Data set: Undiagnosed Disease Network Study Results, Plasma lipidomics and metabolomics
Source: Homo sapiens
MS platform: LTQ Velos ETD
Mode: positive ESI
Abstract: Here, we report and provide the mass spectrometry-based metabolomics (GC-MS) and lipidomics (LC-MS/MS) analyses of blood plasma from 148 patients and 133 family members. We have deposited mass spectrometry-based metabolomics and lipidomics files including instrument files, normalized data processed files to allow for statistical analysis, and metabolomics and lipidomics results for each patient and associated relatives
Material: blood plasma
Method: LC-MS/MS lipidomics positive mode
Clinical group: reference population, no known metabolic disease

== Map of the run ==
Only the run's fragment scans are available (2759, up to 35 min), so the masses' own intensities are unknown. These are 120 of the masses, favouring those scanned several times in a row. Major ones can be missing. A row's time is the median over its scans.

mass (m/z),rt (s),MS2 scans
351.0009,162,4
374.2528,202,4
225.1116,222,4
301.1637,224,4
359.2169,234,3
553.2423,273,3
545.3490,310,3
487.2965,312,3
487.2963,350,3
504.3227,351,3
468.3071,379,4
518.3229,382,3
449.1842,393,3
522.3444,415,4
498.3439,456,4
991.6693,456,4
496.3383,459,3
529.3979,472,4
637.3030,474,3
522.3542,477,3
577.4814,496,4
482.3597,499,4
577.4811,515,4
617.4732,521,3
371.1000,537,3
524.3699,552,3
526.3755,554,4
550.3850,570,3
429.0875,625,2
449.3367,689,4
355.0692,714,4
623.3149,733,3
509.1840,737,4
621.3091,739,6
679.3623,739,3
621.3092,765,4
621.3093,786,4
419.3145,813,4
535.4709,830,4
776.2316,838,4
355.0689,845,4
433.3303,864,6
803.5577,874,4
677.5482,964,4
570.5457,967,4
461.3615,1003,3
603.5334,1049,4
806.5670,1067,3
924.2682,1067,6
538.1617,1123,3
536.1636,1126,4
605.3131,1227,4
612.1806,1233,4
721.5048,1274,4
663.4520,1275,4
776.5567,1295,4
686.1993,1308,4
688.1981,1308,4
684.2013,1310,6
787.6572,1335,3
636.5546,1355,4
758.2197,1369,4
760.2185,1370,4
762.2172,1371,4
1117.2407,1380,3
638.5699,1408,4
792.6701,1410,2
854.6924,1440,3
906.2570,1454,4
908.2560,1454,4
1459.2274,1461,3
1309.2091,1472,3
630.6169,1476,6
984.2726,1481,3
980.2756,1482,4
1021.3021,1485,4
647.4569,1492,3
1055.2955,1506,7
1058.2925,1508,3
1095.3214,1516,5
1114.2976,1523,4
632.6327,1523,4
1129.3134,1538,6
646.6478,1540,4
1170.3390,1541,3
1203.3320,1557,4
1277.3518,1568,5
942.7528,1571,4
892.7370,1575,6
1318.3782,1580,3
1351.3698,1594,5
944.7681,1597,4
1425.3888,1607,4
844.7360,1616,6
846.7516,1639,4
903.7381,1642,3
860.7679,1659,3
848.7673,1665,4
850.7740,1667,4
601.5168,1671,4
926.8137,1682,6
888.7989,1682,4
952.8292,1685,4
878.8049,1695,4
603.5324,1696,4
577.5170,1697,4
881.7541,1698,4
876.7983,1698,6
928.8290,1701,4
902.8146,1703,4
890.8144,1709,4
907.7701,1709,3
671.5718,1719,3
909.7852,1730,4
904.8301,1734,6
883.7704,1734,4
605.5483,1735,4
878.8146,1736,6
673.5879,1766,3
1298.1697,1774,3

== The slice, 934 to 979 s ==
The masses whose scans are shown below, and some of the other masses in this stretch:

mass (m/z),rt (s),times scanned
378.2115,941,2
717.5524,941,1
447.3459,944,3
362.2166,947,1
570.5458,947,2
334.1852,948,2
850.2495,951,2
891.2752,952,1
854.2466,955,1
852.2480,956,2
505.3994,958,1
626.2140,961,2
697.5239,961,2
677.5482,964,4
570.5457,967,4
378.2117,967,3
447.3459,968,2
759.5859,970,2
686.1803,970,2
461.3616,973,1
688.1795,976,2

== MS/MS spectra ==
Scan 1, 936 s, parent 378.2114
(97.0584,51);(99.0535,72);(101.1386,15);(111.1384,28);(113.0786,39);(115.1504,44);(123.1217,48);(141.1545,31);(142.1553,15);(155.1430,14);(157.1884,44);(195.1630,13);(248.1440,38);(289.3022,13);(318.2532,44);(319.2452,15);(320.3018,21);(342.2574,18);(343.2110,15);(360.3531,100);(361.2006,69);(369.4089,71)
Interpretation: By mass alone: 155.1430 C10H19O+. Formula: undetermined. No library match.

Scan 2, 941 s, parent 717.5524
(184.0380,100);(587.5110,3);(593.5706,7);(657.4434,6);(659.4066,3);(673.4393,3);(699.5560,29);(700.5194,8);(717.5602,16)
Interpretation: A weak lead: SM 34:2;O3, C39H77N2O7P, [M+H]+. A better scan would help confirm this. Confidence 0.67.
Peak formulas, by exact mass:
- 184.0380 = C11H6NO2+
- 717.5602 = C39H78N2O7P+ (precursor)

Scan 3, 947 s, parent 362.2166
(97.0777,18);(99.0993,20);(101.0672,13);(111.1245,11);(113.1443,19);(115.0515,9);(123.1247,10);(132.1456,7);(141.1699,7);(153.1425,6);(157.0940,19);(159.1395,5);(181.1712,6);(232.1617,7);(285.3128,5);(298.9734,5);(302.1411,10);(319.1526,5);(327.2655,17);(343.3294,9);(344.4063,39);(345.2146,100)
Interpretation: Ion formula C17H32NO7+; adduct and structure open. A better scan would help confirm this.

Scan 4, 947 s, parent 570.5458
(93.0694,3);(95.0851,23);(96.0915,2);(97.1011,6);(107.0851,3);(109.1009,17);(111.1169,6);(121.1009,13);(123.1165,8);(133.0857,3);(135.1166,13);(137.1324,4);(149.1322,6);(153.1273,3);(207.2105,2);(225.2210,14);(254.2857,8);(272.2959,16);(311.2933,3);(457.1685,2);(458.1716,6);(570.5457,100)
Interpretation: By mass alone: 153.1273 C10H17O+, 149.1322 C11H17+, 137.1324 C10H17+, 135.1166 C10H15+, 133.0857 C6H13O3+, 123.1165 C9H15+, 121.1009 C9H13+, 111.1169 C8H15+, 109.1009 C8H13+, 107.0851 C8H11+, 97.1011 C7H13+, 95.0851 C7H11+, 93.0694 C7H9+. Formula: undetermined. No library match.

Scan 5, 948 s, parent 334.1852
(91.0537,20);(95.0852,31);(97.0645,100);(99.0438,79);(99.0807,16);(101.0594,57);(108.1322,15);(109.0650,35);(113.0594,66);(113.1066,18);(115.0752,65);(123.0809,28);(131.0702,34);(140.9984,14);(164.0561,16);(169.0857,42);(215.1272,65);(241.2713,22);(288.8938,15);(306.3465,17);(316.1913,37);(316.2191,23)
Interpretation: Ion formula probably C15H28NO7+. This spectrum alone may not be enough to confirm it. Confidence 0.79.
Peak formulas, by exact mass:
- 91.0537 = C7H7+
- 95.0852 = C7H11+
- 97.0645 = C6H9O+
- 99.0438 = C5H7O2+
- 99.0807 = C6H11O+
- 101.0594 = C5H9O2+
- 109.0650 = C7H9O+
- 113.0594 = C6H9O2+
- 115.0752 = C6H11O2+
- 123.0809 = C8H11O+
- 131.0702 = C6H11O3+
- 169.0857 = C9H13O3+
- 215.1272 = C11H19O4+

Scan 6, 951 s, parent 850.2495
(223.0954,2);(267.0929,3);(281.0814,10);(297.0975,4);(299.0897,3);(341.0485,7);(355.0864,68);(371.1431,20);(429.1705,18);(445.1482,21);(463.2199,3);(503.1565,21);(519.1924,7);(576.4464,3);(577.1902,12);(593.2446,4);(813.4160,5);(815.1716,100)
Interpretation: Likely siloxane background ion. A better scan would help confirm this. Confidence 0.93.

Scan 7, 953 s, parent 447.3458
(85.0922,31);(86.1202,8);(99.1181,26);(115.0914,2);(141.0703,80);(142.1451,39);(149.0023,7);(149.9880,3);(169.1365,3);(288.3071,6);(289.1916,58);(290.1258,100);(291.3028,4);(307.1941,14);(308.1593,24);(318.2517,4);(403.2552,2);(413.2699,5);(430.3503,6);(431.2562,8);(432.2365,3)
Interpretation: Ion formula probably C28H47O4+. Some main peaks are unassigned, so the spectrum may be mixed.

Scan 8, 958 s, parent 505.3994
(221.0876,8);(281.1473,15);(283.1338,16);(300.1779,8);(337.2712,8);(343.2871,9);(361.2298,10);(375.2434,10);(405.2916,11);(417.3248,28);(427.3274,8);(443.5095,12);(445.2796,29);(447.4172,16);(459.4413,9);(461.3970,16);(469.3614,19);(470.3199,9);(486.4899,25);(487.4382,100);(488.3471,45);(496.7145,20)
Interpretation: Ion formula probably C30H53N2O4+. A better scan would help confirm this. Some main peaks are unassigned, so the spectrum may be mixed.

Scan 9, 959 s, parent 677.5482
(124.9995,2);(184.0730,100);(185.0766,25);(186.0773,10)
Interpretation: Ion formula probably C37H76N2O6P+. What was isolated is the M+2 isotope of that ion. Confidence 0.66.

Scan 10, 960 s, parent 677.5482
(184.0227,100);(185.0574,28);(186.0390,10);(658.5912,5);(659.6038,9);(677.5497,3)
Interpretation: Ion formula probably C37H76N2O6P+. What was isolated is the M+2 isotope of that ion.

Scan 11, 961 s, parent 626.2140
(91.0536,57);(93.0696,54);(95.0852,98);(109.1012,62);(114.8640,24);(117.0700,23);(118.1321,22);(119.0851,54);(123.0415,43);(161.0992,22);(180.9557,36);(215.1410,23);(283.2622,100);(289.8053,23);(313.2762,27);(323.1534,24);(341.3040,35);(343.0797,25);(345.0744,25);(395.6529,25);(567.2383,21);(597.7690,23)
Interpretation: Likely siloxane background ion. A better scan would help confirm this. Confidence 0.93.

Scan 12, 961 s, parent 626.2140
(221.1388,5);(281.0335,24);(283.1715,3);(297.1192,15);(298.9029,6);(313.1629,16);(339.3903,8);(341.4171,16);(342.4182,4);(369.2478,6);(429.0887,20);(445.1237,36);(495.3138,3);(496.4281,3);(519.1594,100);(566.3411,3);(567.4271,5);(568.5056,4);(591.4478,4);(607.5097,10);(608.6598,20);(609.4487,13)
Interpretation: Likely siloxane background ion. A better scan would help confirm this. Confidence 0.93.

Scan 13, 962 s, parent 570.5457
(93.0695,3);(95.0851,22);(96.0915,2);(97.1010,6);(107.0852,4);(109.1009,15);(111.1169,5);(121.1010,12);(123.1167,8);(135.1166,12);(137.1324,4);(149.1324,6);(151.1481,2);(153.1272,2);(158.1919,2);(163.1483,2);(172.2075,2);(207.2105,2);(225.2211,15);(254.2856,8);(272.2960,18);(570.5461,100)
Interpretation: By mass alone: 163.1483 C12H19+, 153.1272 C10H17O+, 151.1481 C11H19+, 149.1324 C11H17+, 137.1324 C10H17+, 135.1166 C10H15+, 123.1167 C9H15+, 121.1010 C9H13+, 111.1169 C8H15+, 109.1009 C8H13+, 107.0852 C8H11+, 97.1010 C7H13+, 95.0851 C7H11+, 93.0695 C7H9+. Formula: undetermined. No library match.

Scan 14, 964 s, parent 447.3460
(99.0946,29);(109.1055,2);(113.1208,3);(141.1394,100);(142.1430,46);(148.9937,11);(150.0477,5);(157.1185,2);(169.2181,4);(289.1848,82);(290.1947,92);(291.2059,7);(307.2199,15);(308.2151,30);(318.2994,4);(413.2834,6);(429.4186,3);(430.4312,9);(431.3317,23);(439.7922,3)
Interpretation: Ion formula probably C28H47O4+. A better scan would help confirm this. Some main peaks are unassigned, so the spectrum may be mixed.

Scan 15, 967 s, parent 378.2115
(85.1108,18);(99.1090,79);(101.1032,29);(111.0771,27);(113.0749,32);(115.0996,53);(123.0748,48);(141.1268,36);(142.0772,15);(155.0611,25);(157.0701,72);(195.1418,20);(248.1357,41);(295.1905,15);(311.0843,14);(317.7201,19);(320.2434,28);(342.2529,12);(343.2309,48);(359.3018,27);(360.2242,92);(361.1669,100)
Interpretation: Ion formula probably C17H32NO8+. A better scan would help confirm this. Some main peaks are unassigned, so the spectrum may be mixed.

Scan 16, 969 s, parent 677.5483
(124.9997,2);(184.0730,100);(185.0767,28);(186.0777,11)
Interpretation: Ion formula probably C37H76N2O6P+. What was isolated is the M+2 isotope of that ion. Confidence 0.62.

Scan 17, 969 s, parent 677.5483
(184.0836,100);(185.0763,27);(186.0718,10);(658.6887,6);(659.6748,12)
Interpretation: Ion formula probably C37H76N2O6P+. What was isolated is the M+2 isotope of that ion. Confidence 0.58.

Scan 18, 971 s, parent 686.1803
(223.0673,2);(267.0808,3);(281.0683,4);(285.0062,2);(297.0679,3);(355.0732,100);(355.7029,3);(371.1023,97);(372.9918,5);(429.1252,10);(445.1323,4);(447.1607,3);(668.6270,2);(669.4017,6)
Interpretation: Likely siloxane background ion. A better scan would help confirm this. Confidence 0.93.

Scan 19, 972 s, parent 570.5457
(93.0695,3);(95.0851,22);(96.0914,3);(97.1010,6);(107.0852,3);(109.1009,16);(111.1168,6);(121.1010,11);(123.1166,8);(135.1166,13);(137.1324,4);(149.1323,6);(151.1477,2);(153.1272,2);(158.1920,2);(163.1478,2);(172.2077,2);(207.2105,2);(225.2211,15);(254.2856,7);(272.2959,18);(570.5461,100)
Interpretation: By mass alone: 163.1478 C12H19+, 153.1272 C10H17O+, 151.1477 C11H19+, 149.1323 C11H17+, 137.1324 C10H17+, 135.1166 C10H15+, 123.1166 C9H15+, 121.1010 C9H13+, 111.1168 C8H15+, 109.1009 C8H13+, 107.0852 C8H11+, 97.1010 C7H13+, 95.0851 C7H11+, 93.0695 C7H9+. Formula: undetermined. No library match.

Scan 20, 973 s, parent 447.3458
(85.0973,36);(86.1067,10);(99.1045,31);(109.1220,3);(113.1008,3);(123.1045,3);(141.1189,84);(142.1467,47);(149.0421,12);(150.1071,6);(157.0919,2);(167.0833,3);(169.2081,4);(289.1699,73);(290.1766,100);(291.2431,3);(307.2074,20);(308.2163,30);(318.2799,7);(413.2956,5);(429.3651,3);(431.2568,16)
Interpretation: Ion formula probably C28H47O4+. A better scan would help confirm this. Some main peaks are unassigned, so the spectrum may be mixed.

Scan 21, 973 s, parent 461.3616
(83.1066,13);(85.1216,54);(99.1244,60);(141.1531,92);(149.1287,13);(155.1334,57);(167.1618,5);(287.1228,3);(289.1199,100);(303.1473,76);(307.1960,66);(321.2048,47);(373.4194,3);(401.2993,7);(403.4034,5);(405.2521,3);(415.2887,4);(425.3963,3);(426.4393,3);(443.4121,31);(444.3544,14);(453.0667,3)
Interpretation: Ion formula probably C29H49O4+. A better scan would help confirm this. Some main peaks are unassigned, so the spectrum may be mixed.

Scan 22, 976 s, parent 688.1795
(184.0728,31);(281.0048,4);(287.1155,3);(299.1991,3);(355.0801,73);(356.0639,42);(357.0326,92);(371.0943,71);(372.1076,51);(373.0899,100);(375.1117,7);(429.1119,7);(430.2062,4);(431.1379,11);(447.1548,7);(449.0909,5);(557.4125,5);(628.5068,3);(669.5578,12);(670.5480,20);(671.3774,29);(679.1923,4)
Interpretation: Likely siloxane background ion. A better scan would help confirm this. Confidence 0.93.

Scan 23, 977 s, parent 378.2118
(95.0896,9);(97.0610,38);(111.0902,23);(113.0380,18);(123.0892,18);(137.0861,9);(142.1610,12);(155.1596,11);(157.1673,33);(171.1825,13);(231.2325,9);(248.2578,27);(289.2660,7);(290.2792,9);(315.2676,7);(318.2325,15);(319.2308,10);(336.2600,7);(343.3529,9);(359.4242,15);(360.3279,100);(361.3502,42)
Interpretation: Ion formula probably C17H32NO8+. A better scan would help confirm this. Some main peaks are unassigned, so the spectrum may be mixed.

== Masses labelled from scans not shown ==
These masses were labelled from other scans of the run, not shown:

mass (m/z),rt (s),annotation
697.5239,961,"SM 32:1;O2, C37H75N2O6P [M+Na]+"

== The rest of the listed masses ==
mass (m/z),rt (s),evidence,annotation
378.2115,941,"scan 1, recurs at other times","unknown (perhaps background, or a peak's tail)"
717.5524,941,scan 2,"tentatively SM 34:2;O3, C39H77N2O7P [M+H]+"
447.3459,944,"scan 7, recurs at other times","tentatively C28H47O4+ (the spectrum may be mixed) (perhaps background, or a peak's tail)"
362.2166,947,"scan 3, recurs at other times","probably C17H32NO7+ (perhaps background, or a peak's tail)"
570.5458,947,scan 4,unknown
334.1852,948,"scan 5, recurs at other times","tentatively C15H28NO7+ (perhaps background, or a peak's tail)"
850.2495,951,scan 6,probably a siloxane background ion
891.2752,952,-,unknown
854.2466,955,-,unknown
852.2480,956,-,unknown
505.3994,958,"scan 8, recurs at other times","tentatively C30H53N2O4+ (the spectrum may be mixed) (perhaps background, or a peak's tail)"
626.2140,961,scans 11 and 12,probably a siloxane background ion
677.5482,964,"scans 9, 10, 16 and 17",perhaps an isotope peak of C37H76N2O6P+
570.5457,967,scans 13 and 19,unknown
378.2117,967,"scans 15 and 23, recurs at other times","tentatively C17H32NO8+ (the spectrum may be mixed) (perhaps background, or a peak's tail)"
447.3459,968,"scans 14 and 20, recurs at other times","tentatively C28H47O4+ (the spectrum may be mixed) (perhaps background, or a peak's tail)"
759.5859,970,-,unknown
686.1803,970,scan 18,probably a siloxane background ion
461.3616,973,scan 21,tentatively C29H49O4+ (the spectrum may be mixed)
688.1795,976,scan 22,probably a siloxane background ion